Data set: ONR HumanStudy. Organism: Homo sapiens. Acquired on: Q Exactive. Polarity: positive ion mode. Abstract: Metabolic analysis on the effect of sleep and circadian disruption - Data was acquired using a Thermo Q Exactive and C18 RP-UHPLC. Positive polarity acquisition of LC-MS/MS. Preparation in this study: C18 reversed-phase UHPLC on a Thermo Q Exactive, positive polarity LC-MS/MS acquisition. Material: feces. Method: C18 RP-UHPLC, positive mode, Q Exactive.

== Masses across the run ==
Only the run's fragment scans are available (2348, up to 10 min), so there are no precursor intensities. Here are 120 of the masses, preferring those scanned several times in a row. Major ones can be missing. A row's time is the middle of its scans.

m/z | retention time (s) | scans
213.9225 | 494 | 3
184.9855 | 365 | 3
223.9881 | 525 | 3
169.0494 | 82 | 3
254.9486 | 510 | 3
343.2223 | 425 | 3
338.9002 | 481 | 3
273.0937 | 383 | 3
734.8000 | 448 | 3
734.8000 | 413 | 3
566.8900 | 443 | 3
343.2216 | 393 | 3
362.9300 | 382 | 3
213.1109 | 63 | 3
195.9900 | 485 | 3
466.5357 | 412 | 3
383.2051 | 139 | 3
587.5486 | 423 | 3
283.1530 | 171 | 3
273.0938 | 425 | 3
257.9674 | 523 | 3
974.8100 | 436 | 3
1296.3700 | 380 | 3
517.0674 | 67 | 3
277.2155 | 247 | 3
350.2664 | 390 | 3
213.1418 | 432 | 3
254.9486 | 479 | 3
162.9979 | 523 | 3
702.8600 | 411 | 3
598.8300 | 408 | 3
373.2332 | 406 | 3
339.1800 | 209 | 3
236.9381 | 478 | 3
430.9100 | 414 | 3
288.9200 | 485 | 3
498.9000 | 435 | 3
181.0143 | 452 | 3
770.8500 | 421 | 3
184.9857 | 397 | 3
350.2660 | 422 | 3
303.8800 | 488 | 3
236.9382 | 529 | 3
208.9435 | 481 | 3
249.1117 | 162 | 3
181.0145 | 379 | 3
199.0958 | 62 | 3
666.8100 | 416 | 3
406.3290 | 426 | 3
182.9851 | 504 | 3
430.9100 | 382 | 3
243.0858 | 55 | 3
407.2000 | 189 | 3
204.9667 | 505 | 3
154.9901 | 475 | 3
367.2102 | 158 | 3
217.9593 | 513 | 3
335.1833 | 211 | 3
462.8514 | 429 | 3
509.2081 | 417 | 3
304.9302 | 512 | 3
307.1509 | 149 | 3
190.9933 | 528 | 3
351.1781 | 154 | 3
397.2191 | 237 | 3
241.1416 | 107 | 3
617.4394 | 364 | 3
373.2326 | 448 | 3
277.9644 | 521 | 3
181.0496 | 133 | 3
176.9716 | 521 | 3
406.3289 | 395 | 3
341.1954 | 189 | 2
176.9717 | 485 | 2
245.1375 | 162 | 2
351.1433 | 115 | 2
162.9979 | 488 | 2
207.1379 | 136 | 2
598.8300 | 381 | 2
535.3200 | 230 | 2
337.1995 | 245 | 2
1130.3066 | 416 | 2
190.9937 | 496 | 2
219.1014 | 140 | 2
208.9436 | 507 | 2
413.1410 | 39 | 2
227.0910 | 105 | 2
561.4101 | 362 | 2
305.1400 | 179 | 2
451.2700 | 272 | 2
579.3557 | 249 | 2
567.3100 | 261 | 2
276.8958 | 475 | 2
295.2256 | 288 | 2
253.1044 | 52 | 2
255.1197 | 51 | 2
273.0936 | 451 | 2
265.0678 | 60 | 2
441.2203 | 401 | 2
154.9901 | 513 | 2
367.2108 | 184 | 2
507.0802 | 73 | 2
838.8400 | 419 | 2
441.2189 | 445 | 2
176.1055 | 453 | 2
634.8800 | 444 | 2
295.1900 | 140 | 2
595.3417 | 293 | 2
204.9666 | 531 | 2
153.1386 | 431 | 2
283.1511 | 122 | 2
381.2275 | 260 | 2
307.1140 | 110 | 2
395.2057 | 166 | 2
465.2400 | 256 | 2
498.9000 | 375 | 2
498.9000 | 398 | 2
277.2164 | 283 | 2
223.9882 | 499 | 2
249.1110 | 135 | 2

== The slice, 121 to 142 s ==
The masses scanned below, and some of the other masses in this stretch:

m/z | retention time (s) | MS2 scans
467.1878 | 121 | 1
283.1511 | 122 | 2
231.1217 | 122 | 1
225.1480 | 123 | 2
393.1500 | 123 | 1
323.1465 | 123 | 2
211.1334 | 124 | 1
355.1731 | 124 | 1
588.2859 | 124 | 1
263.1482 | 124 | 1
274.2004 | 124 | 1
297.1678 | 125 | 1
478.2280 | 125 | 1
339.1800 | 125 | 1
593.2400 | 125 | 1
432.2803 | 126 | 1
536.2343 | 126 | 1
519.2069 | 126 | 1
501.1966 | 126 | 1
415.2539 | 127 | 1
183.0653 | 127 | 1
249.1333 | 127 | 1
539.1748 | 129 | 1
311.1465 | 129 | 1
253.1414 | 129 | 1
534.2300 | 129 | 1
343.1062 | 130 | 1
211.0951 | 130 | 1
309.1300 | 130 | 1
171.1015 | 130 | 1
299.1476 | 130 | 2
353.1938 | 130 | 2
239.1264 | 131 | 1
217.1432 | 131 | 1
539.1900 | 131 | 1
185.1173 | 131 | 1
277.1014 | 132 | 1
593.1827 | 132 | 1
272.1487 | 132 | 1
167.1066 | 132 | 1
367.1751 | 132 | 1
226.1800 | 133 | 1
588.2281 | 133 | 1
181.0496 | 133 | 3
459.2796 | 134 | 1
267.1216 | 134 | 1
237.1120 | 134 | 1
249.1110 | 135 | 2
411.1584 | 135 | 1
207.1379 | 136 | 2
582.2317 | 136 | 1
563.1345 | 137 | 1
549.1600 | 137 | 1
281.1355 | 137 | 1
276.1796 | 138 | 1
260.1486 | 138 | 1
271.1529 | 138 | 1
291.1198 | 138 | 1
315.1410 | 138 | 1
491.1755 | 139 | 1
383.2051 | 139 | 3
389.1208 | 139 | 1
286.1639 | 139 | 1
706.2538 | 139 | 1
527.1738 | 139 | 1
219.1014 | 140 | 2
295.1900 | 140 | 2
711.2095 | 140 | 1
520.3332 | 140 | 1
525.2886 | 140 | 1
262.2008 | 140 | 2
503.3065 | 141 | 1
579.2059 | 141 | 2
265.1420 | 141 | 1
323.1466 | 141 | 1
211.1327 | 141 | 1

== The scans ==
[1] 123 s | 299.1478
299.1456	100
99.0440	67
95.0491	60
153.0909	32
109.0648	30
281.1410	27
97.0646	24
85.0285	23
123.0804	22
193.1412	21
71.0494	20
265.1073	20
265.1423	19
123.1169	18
Ion formula probably C15H23O6+. This scan alone may not settle the call. Estimated probability 0.86.
Annotated peaks: 299.1456 = C15H23O6+ (precursor); 281.1410 = C15H21O5+ (H2O lost); 265.1073 = C14H17O5+; 153.0909 = C9H13O2+; 123.1169 = C9H15+; 109.0648 = C7H9O+; 99.0440 = C5H7O2+; 97.0646 = C6H9O+; 95.0491 = C6H7O+; 85.0285 = C4H5O2+; 71.0494 = C4H7O+

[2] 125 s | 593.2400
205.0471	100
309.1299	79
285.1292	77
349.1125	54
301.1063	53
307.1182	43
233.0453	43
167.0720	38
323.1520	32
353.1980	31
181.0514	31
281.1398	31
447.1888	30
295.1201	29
Composition C24H42NaO15+; not identified further. This ion alone may not settle the call. Estimated probability 0.91.
Annotated peaks: 447.1888 = C20H31O11+; 353.1980 = C19H29O6+; 323.1520 = C17H23O6+; 295.1201 = C15H19O6+; 281.1398 = C15H21O5+; 233.0453 = C12H9O5+; 205.0471 = C9H10NaO4+

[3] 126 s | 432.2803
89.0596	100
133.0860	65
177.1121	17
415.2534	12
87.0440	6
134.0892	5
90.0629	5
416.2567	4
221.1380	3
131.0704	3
Likely Nonaethylene glycol, OCCOCCOCCOCCOCCOCCOCCOCCOCCO (C18H38O10, [M+NH4]+). Estimated probability 0.88.
Chance of each structure for C18H38O10 [M+NH4]+: Nonaethylene glycol, OCCOCCOCCOCCOCCOCCOCCOCCOCCO 0.88; not listed 0.12
Annotated peaks: 415.2534 = C18H39O10+ (NH3 lost); 177.1121 = C8H17O4+ (*CCOCCOCCOCCO); 133.0860 = C6H13O3+ (*CCOCCOCCO); 89.0596 = C4H9O2+ (*CCOCCO); 87.0440 = C4H7O2+

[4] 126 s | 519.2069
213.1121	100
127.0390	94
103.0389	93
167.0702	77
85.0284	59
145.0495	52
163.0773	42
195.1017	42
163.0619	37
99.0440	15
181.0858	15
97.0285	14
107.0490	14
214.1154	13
Likely formula C23H34O13 ([M+H]+, ion C23H35O13+). Estimated probability 0.94.
Annotated peaks: 213.1121 = C11H17O4+; 195.1017 = C11H15O3+; 181.0858 = C10H13O3+; 167.0702 = C9H11O3+; 145.0495 = C6H9O4+; 127.0390 = C6H7O3+; 107.0490 = C7H7O+; 103.0389 = C4H7O3+; 99.0440 = C5H7O2+; 97.0285 = C5H5O2+; 85.0284 = C4H5O2+

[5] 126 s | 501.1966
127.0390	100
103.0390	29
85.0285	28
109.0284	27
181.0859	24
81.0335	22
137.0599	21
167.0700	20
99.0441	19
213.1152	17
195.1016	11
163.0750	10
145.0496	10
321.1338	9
Elutes with scan 4, and the two masses fit one molecule, C23H34O13, as [M+H]+ there and [M+H-H2O]+ here. So this ion is probably C23H33O12+.
Annotated peaks: 321.1338 = C17H21O6+; 195.1016 = C11H15O3+; 181.0859 = C10H13O3+; 167.0700 = C9H11O3+; 163.0750 = C10H11O2+; 145.0496 = C6H9O4+; 137.0599 = C8H9O2+; 127.0390 = C6H7O3+; 109.0284 = C6H5O2+; 103.0390 = C4H7O3+; 99.0441 = C5H7O2+; 85.0285 = C4H5O2+; 81.0335 = C5H5O+

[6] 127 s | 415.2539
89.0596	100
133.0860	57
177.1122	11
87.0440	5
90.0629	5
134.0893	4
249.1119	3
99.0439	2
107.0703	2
Appears at about the same time as scan 3, and together they fit one molecule, C18H38O10, as [M+NH4]+ there and [M+H]+ here. Level 3: C18H38O10 | [M+H]+ | Nonaethylene glycol or isomer | C(O)COCCOCCOCCOCCOCCOCCOCCOCCO. Class: Organic oxygen compounds > Organooxygen compounds.
Annotated peaks: 177.1122 = C8H17O4+; 133.0860 = C6H13O3+; 107.0703 = C4H11O3+; 89.0596 = C4H9O2+; 87.0440 = C4H7O2+

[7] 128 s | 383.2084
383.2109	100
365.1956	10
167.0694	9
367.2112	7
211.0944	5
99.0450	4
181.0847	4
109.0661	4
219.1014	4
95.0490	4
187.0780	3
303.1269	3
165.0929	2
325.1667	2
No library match. No formula scored well. Neutral losses: H2O to 365.1956. Fragments with one fitting formula: 109.0661 C7H9O+.

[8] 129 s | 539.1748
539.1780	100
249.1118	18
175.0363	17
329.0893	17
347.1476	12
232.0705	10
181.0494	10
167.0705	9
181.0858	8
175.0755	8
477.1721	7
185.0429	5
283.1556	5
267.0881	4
Likely formula C25H30O13 ([M+H]+, ion C25H31O13+). This scan alone may not settle the call. Estimated probability 0.77.
Annotated peaks: 539.1780 = C25H31O13+ (precursor); 477.1721 = C24H29O10+ (CH2O3 lost); 347.1476 = C19H23O6+; 329.0893 = C14H17O9+; 283.1556 = C15H23O5+; 267.0881 = C13H15O6+; 249.1118 = C14H17O4+; 185.0429 = C8H9O5+; 181.0858 = C10H13O3+; 181.0494 = C9H9O4+; 175.0755 = C11H11O2+; 167.0705 = C9H11O3+

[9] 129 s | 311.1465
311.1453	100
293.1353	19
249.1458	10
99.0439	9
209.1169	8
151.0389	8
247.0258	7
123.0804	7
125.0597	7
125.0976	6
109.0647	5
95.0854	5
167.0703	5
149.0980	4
Likely formula C14H24O6 ([M+Na]+, ion C14H24NaO6+). Estimated probability 0.89.
Annotated peaks: 311.1453 = C14H24NaO6+ (precursor); 293.1353 = C14H22NaO5+ (H2O lost); 249.1458 = C13H22NaO3+ (CH2O3 lost); 167.0703 = C9H11O3+; 151.0389 = C8H7O3+; 125.0597 = C7H9O2+; 109.0647 = C7H9O+; 99.0439 = C5H7O2+; 95.0854 = C7H11+

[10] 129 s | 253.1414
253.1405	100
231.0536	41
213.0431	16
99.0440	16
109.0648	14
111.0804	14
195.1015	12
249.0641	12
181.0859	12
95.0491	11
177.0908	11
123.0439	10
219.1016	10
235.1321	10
Ion formula probably C14H21O4+. This scan alone may not settle the call. Estimated probability 0.72.
Annotated peaks: 253.1405 = C14H21O4+ (precursor); 235.1321 = C14H19O3+ (H2O lost); 219.1016 = C13H15O3+; 195.1015 = C11H15O3+ (C3H6O lost); 181.0859 = C10H13O3+ (C4H8O lost); 177.0908 = C11H13O2+ (C3H8O2 lost); 123.0439 = C7H7O2+; 111.0804 = C7H11O+; 109.0648 = C7H9O+; 99.0440 = C5H7O2+; 95.0491 = C6H7O+

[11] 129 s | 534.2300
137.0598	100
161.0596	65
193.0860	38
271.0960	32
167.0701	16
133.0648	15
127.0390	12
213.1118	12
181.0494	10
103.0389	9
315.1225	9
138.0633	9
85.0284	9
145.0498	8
Likely formula C27H32O10 ([M+NH4]+, ion C27H36NO10+). Estimated probability 0.78.
Chance of each structure for C27H32O10 [M+NH4]+: COc1cc(C(O)C(CO)Oc2ccc(C(O)C(CO)c3ccc(O)c(OC)c3)cc2OC)ccc1O 0.18; not listed 0.82
Annotated peaks: 315.1225 = C18H19O5+; 271.0960 = C16H15O4+; 213.1118 = C11H17O4+; 193.0860 = C11H13O3+; 181.0494 = C9H9O4+; 167.0701 = C9H11O3+; 161.0596 = C10H9O2+; 145.0498 = C6H9O4+; 137.0598 = C8H9O2+; 133.0648 = C9H9O+; 127.0390 = C6H7O3+; 103.0389 = C4H7O3+; 85.0284 = C4H5O2+

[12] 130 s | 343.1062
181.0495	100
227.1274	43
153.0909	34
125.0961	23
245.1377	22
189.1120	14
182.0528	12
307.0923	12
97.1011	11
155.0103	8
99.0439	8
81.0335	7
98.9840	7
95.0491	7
Ion formula probably C15H19O9+. Estimated probability 0.75.
Annotated peaks: 227.1274 = C12H19O4+; 181.0495 = C9H9O4+; 153.0909 = C9H13O2+; 99.0439 = C5H7O2+; 97.1011 = C7H13+; 95.0491 = C6H7O+; 81.0335 = C5H5O+

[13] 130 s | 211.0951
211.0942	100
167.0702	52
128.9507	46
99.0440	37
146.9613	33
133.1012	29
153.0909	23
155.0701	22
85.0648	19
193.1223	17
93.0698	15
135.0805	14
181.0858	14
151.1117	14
Ion formula probably C11H15O4+. Estimated probability 0.71.
Annotated peaks: 211.0942 = C11H15O4+ (precursor); 181.0858 = C10H13O3+ (CH2O lost); 167.0702 = C9H11O3+ (C2H4O lost); 155.0701 = C8H11O3+ (C3H4O lost); 153.0909 = C9H13O2+ (C2H2O2 lost); 133.1012 = C10H13+ (CH2O4 lost); 99.0440 = C5H7O2+; 93.0698 = C7H9+; 85.0648 = C5H9O+

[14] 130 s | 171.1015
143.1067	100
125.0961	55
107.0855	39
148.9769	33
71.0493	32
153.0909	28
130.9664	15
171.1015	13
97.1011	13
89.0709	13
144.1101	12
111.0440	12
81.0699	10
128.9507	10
Likely formula C9H14O3 ([M+H]+, ion C9H15O3+). Estimated probability 0.89.
Annotated peaks: 171.1015 = C9H15O3+ (precursor); 153.0909 = C9H13O2+ (H2O lost); 143.1067 = C8H15O2+ (CO lost); 111.0440 = C6H7O2+ (C3H8O lost); 107.0855 = C8H11+ (CH2O2 + H2O lost); 97.1011 = C7H13+ (C2H2O3 lost); 81.0699 = C6H9+ (C3H6O3 lost); 71.0493 = C4H7O+

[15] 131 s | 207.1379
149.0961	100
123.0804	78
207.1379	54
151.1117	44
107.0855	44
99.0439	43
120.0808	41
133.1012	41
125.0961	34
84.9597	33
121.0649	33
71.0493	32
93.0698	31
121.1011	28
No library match. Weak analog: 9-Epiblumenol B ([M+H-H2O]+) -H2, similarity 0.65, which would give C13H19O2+. Tentative formulas, best first: C13H19O2+ 0.74. Under C13H19O2+: fragments: 151.1117 C10H15O+, 149.0961 C10H13O+, 133.1012 C10H13+, 121.0649 C8H9O+, 107.0855 C8H11+, 99.0439 C5H7O2+, 93.0698 C7H9+, 71.0493 C4H7O+.

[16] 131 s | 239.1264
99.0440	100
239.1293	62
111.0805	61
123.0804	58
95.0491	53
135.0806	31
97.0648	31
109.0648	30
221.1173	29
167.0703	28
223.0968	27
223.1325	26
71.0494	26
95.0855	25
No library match. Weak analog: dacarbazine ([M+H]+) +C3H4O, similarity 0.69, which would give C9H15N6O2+. Tentative formulas, best first: C13H19O4+ 0.79. Top candidate: [M+H]+ of C13H18O4. Under C13H19O4+: assigned product ions: 223.0968 C12H15O4+, 221.1173 C13H17O3+, 167.0703 C9H11O3+, 111.0805 C7H11O+, 109.0648 C7H9O+, 99.0440 C5H7O2+, 97.0648 C6H9O+, 95.0855 C7H11+, 95.0491 C6H7O+, 71.0494 C4H7O+. Neutral losses: H2O to 221.1173.

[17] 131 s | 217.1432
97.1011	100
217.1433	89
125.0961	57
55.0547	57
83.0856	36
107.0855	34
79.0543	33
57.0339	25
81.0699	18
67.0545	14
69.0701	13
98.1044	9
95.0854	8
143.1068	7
Tentatively the lipid MG 8:0;O (C11H22O5, [M+H-H2O]+). Estimated probability 0.77.
Annotated peaks: 217.1433 = C11H21O4+ (precursor); 143.1068 = C8H15O2+ (C3H6O2 lost); 107.0855 = C8H11+; 97.1011 = C7H13+; 95.0854 = C7H11+; 83.0856 = C6H11+; 81.0699 = C6H9+; 79.0543 = C6H7+; 69.0701 = C5H9+; 67.0545 = C5H7+; 57.0339 = C3H5O+; 55.0547 = C4H7+

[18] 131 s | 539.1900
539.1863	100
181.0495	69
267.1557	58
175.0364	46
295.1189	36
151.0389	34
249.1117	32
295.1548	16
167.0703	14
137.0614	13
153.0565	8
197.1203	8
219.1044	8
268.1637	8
Likely formula C27H32O10 ([M+Na]+, ion C27H32NaO10+). This ion alone may not settle the call. Estimated probability 0.71.
Annotated peaks: 539.1863 = C27H32NaO10+ (precursor); 295.1548 = C16H23O5+; 295.1189 = C15H19O6+; 267.1557 = C13H24NaO4+; 181.0495 = C9H9O4+; 175.0364 = C8H8NaO3+; 167.0703 = C9H11O3+; 151.0389 = C8H7O3+

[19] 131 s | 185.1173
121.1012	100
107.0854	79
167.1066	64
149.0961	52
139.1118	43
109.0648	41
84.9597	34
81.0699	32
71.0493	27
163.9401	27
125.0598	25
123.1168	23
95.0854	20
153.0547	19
Composition C10H17O3+; not identified further. This scan alone may not settle the call. Estimated probability 0.98.
Chance of each structure for C10H16O3 [M+H]+: 1,6,6-trimethyl-2,7-dioxabicyclo[3.2.2]nonan-3-one, CC12CCC(CC(=O)O1)C(C)(C)O2 0.07; 5-exo-Hydroxy-1,2-campholide, CC12CC(O)C(CC(=O)O1)C2(C)C 0.03; not listed 0.90
Annotated peaks: 167.1066 = C10H15O2+ (H2O lost); 149.0961 = C10H13O+ (2 H2O lost); 139.1118 = C9H15O+ (CH2O2 lost); 125.0598 = C7H9O2+ (C3H8O lost); 123.1168 = C9H15+ (CH2O3 lost); 109.0648 = C7H9O+ (C3H8O2 lost); 107.0854 = C8H11+ (C2H6O3 lost); 95.0854 = C7H11+ (C3H6O3 lost); 81.0699 = C6H9+; 71.0493 = C4H7O+

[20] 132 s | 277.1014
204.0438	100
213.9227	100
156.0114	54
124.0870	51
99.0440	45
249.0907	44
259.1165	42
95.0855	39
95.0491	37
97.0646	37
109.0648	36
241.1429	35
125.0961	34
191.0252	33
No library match. No formula scored well.

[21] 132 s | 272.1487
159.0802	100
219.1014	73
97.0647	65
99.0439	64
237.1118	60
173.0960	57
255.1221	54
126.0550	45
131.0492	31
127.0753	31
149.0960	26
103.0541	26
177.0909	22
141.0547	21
Ion formula probably C13H22NO5+. Estimated probability 0.78.
Annotated peaks: 255.1221 = C13H19O5+ (NH3 lost); 237.1118 = C13H17O4+ (H2O + NH3 lost); 219.1014 = C13H15O3+ (2 H2O + NH3 lost); 177.0909 = C11H13O2+; 173.0960 = C12H13O+; 159.0802 = C11H11O+; 149.0960 = C10H13O+; 141.0547 = C7H9O3+; 131.0492 = C9H7O+; 127.0753 = C7H11O2+; 103.0541 = C8H7+; 99.0439 = C5H7O2+; 97.0647 = C6H9O+

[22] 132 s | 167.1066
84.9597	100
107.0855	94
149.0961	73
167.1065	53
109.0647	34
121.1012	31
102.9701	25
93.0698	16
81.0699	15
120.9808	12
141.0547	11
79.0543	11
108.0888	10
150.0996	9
Composition C10H15O2+; not identified further. Estimated probability 1.00.
Annotated peaks: 167.1065 = C10H15O2+ (precursor); 149.0961 = C10H13O+ (H2O lost); 109.0647 = C7H9O+ (C3H6O lost); 107.0855 = C8H11+ (C2H4O2 lost); 93.0698 = C7H9+ (C3H6O2 lost); 81.0699 = C6H9+ (C4H6O2 lost); 79.0543 = C6H7+ (C4H8O2 lost)

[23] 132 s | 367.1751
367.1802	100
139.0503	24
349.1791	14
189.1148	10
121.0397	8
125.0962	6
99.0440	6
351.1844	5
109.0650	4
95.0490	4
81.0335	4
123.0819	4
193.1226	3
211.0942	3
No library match. No formula scored well.

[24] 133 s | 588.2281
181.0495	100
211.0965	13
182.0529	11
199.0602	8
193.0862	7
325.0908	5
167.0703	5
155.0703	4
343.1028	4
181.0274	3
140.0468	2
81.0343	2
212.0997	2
Likely formula C26H34O14 ([M+NH4]+, ion C26H38NO14+). Estimated probability 0.73.
Annotated peaks: 343.1028 = C15H19O9+; 325.0908 = C15H17O8+; 211.0965 = C11H15O4+; 199.0602 = C9H11O5+; 193.0862 = C11H13O3+; 181.0495 = C9H9O4+; 167.0703 = C9H11O3+; 155.0703 = C8H11O3+

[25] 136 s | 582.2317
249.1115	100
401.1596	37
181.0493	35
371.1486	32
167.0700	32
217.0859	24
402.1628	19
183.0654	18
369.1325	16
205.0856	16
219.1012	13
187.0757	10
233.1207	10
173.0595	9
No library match. Tentative formulas, best first: C31H36NO10+ 0.15.

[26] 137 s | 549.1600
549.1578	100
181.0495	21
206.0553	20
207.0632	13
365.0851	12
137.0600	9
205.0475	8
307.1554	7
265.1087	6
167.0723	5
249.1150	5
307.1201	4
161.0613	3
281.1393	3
Likely formula C24H30O13 ([M+Na]+, ion C24H30NaO13+). This ion alone may not settle the call. Estimated probability 0.79.
Annotated peaks: 549.1578 = C24H30NaO13+ (precursor); 307.1554 = C17H23O5+; 307.1201 = C16H19O6+; 281.1393 = C15H21O5+; 265.1087 = C14H17O5+; 181.0495 = C9H9O4+; 161.0613 = C10H9O2+; 137.0600 = C8H9O2+

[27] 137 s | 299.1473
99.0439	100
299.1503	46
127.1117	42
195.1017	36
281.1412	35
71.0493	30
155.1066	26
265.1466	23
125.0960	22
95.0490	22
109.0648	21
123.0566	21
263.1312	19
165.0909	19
Likely formula C15H22O6 ([M+H]+, ion C15H23O6+). Estimated probability 0.74.
Annotated peaks: 299.1503 = C15H23O6+ (precursor); 281.1412 = C15H21O5+ (H2O lost); 195.1017 = C11H15O3+; 165.0909 = C10H13O2+; 155.1066 = C9H15O2+; 127.1117 = C8H15O+; 109.0648 = C7H9O+; 99.0439 = C5H7O2+; 95.0490 = C6H7O+; 71.0493 = C4H7O+

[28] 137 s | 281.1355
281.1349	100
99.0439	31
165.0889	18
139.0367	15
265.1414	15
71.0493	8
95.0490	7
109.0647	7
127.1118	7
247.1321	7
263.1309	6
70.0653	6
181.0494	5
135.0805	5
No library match. No formula scored well. Fragments with one fitting formula: 70.0653 C4H8N+. Often a marker: 70.0653 (proline immonium); isomers are possible.

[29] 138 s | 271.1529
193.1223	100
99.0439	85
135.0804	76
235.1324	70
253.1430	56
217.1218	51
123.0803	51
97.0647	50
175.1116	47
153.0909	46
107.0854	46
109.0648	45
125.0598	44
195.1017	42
Composition C14H23O5+; not identified further. This ion alone may not settle the call. Estimated probability 0.95.
Annotated peaks: 253.1430 = C14H21O4+ (H2O lost); 235.1324 = C14H19O3+ (2 H2O lost); 217.1218 = C14H17O2+ (3 H2O lost); 195.1017 = C11H15O3+ (C3H8O2 lost); 193.1223 = C12H17O2+ (C2H6O3 lost); 175.1116 = C12H15O+; 153.0909 = C9H13O2+; 125.0598 = C7H9O2+; 109.0648 = C7H9O+; 107.0854 = C8H11+; 99.0439 = C5H7O2+; 97.0647 = C6H9O+

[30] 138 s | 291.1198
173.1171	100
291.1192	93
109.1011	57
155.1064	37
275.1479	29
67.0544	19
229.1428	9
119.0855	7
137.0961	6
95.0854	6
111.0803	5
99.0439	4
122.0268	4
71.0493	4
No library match. Tentative formulas, best first: C16H19O5+ 0.16; C11H19N2O7+ 0.10. Fragments with one fitting formula: 67.0544 C5H7+.

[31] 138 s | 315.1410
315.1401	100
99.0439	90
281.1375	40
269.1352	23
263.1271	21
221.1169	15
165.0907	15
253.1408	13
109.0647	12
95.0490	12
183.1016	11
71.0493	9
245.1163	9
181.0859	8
Likely formula C15H22O7 ([M+H]+, ion C15H23O7+). This scan alone may not settle the call. Estimated probability 0.81.
Chance of each structure for C15H22O7 [M+H]+: [(2S,3R,4R,5R)-2,3,4,5,6-pentahydroxyhexyl] 4-ethylbenzoate, CCc1ccc(C(=O)OCC(O)C(O)C(O)C(O)CO)cc1 0.28; not listed 0.72
Annotated peaks: 315.1401 = C15H23O7+ (precursor); 253.1408 = C14H21O4+ (CH2O3 lost); 221.1169 = C13H17O3+ (C2H6O4 lost); 183.1016 = C10H15O3+; 181.0859 = C10H13O3+; 165.0907 = C10H13O2+; 109.0647 = C7H9O+; 99.0439 = C5H7O2+; 95.0490 = C6H7O+; 71.0493 = C4H7O+

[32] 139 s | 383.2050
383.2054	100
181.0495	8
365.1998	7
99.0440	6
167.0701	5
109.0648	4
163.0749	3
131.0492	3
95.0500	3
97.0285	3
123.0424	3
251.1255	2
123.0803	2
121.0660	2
Ion formula probably C18H32NaO7+. Estimated probability 0.57.
Annotated peaks: 383.2054 = C18H32NaO7+ (precursor); 251.1255 = C12H20NaO4+; 181.0495 = C9H9O4+; 167.0701 = C9H11O3+; 163.0749 = C10H11O2+; 131.0492 = C9H7O+; 121.0660 = C8H9O+; 109.0648 = C7H9O+; 99.0440 = C5H7O2+; 97.0285 = C5H5O2+; 95.0500 = C6H7O+

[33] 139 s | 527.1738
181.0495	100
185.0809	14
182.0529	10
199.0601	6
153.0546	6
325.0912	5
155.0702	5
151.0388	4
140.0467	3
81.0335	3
Comes out with scan 26, and the two masses fit one molecule, C24H30O13, as [M+Na]+ there and [M+H]+ here. [M+H]+ of C24H30O13; a weak lead is COc1cc(C(=O)OCC2OC(Oc3cc(OC)c(OC)c(OC)c3)C(O)C(O)C2O)cc(OC)c1O or something close to it. Estimated probability 0.53. Class: Tannins.
Chance of each structure for C24H30O13 [M+H]+: COc1cc(C(=O)OCC2OC(Oc3cc(OC)c(OC)c(OC)c3)C(O)C(O)C2O)cc(OC)c1O 0.12; COc1cc(OC)c(OC2OC(COC(=O)c3cc(OC)c(O)c(OC)c3)C(O)C(O)C2O)c(OC)c1 (in silico) 0.04; not listed 0.84
Annotated peaks: 325.0912 = C15H17O8+; 199.0601 = C9H11O5+; 185.0809 = C9H13O4+; 181.0495 = C9H9O4+; 155.0702 = C8H11O3+; 153.0546 = C8H9O3+

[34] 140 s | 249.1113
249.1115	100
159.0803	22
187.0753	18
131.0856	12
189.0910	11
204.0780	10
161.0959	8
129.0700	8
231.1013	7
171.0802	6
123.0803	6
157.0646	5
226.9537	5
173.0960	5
Composition C14H17O4+; not identified further. Estimated probability 1.00.
Annotated peaks: 249.1115 = C14H17O4+ (precursor); 231.1013 = C14H15O3+ (H2O lost); 189.0910 = C12H13O2+ (C2H4O2 lost); 187.0753 = C12H11O2+ (C2H6O2 lost); 173.0960 = C12H13O+ (C2H4O3 lost); 171.0802 = C12H11O+ (C2H6O3 lost); 161.0959 = C11H13O+ (C3H4O3 lost); 159.0803 = C11H11O+ (C3H6O3 lost); 157.0646 = C11H9O+ (C3H8O3 lost); 131.0856 = C10H11+; 129.0700 = C10H9+

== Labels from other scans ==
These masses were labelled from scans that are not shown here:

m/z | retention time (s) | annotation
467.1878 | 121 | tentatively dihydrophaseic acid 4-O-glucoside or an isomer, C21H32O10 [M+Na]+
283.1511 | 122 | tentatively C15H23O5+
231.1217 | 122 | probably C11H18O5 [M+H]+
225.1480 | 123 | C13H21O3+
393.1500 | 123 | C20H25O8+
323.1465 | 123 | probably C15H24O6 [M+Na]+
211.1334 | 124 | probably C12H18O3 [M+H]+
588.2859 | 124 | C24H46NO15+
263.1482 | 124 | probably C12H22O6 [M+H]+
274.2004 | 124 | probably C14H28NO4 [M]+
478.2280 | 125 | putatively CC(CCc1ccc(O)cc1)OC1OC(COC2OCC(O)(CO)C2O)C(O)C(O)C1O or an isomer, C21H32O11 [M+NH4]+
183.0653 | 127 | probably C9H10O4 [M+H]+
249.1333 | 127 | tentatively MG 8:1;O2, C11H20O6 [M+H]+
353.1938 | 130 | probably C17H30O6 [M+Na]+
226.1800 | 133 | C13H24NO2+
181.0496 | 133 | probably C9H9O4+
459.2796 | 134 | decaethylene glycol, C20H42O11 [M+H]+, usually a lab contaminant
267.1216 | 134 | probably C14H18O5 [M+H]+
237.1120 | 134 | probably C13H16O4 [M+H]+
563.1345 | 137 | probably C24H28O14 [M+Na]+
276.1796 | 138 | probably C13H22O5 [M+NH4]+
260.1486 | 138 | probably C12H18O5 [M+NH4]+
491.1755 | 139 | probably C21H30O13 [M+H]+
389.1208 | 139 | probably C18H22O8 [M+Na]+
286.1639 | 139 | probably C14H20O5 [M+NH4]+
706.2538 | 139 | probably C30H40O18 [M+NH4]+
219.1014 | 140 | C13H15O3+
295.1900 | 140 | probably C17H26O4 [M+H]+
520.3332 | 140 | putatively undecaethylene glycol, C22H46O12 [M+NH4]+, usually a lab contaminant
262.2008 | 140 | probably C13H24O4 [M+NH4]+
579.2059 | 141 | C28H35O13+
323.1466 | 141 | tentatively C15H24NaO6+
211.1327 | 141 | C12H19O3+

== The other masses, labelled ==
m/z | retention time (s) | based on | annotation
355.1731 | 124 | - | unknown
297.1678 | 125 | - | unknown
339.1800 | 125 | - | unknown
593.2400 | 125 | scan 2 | probably C24H42NaO15+
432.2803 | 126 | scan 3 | likely Nonaethylene glycol, C18H38O10 [M+NH4]+, usually a lab contaminant
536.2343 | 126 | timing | probably [M+NH4]+ of the molecule that gives 519.2069 (C23H34O13)
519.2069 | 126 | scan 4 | probably C23H34O13 [M+H]+
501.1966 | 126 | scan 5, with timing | probably [M+H-H2O]+ of the molecule that gives 519.2069 (C23H34O13)
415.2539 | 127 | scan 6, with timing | probably [M+H]+ of the molecule that gives 432.2803 (likely Nonaethylene glycol), usually a lab contaminant
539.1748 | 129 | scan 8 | probably C25H30O13 [M+H]+
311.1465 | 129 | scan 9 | probably C14H24O6 [M+Na]+
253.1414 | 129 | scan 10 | tentatively C14H21O4+
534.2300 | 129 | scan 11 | probably C27H32O10 [M+NH4]+
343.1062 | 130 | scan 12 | tentatively C15H19O9+
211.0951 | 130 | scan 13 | tentatively C11H15O4+
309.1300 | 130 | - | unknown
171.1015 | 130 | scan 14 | probably C9H14O3 [M+H]+
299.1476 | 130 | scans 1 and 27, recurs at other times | probably C15H22O6 [M+H]+ (perhaps background, or a peak's tail)
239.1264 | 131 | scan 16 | unknown
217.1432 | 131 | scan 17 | tentatively MG 8:0;O, C11H22O5 [M+H-H2O]+
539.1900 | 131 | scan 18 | probably C27H32O10 [M+Na]+
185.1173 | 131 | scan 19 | probably C10H17O3+
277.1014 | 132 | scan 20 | unknown
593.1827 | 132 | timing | probably [M+Na]+ of the molecule that gives 588.2281 (C26H34O14)
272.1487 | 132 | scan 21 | tentatively C13H22NO5+
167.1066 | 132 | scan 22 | C10H15O2+
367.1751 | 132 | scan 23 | unknown
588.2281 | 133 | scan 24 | probably C26H34O14 [M+NH4]+
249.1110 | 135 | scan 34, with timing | probably [M+H-H2O]+ of the molecule that gives 267.1216 (C14H18O5)
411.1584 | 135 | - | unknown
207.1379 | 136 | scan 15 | unknown
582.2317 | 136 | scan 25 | unknown
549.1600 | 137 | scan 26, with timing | probably [M+Na]+ of the molecule that gives 527.1738 (C24H30O13)
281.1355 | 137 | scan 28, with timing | probably [M+Na]+ of the molecule that gives 276.1796 (C13H22O5)
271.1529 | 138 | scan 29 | probably C14H23O5+
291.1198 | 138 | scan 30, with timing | probably [M+Na]+ of the molecule that gives 286.1639 (C14H20O5)
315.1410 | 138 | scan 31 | probably C15H22O7 [M+H]+
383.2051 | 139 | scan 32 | tentatively C18H32NaO7+
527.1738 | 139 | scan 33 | tentatively COc1cc(C(=O)OCC2OC(Oc3cc(OC)c(OC)c(OC)c3)C(O)C(O)C2O)cc(OC)c1O or an isomer, C24H30O13 [M+H]+
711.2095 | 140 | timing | probably [M+Na]+ of the molecule that gives 706.2538 (C30H40O18)
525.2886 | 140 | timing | probably [M+Na]+ of the molecule that gives 520.3332 (putatively undecaethylene glycol), usually a lab contaminant
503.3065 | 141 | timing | probably [M+H]+ of the molecule that gives 520.3332 (putatively undecaethylene glycol), usually a lab contaminant
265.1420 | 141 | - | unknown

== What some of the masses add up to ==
- At 126 s, 2 masses probably come from one molecule, likely Nonaethylene glycol (C18H38O10), usually a lab contaminant: 432.2803 [M+NH4]+ and 415.2539 [M+H]+.
- At 126 s, 3 masses probably come from one molecule, C23H34O13: 519.2069 [M+H]+, 536.2343 [M+NH4]+ and 501.1966 [M+H-H2O]+.
- At 133 s, 2 masses probably come from one molecule, C26H34O14: 588.2281 [M+NH4]+ and 593.1827 [M+Na]+.
- At 134 s, 2 masses probably come from one molecule, C14H18O5: 267.1216 [M+H]+ and 249.1110 [M+H-H2O]+.
- At 138 s, 2 masses probably come from one molecule, C13H22O5: 276.1796 [M+NH4]+ and 281.1355 [M+Na]+.
- At 139 s, 2 masses probably come from one molecule, C14H20O5: 286.1639 [M+NH4]+ and 291.1198 [M+Na]+.
- At 139 s, 2 masses probably come from one molecule, C30H40O18: 706.2538 [M+NH4]+ and 711.2095 [M+Na]+.
- At 139 s, 2 masses probably come from one molecule, tentatively COc1cc(C(=O)OCC2OC(Oc3cc(OC)c(OC)c(OC)c3)C(O)C(O)C2O)cc(OC)c1O or an isomer (C24H30O13): 527.1738 [M+H]+ and 549.1600 [M+Na]+.
- At 140 s, 3 masses probably come from one molecule, putatively undecaethylene glycol (C22H46O12), usually a lab contaminant: 520.3332 [M+NH4]+, 503.3065 [M+H]+ and 525.2886 [M+Na]+.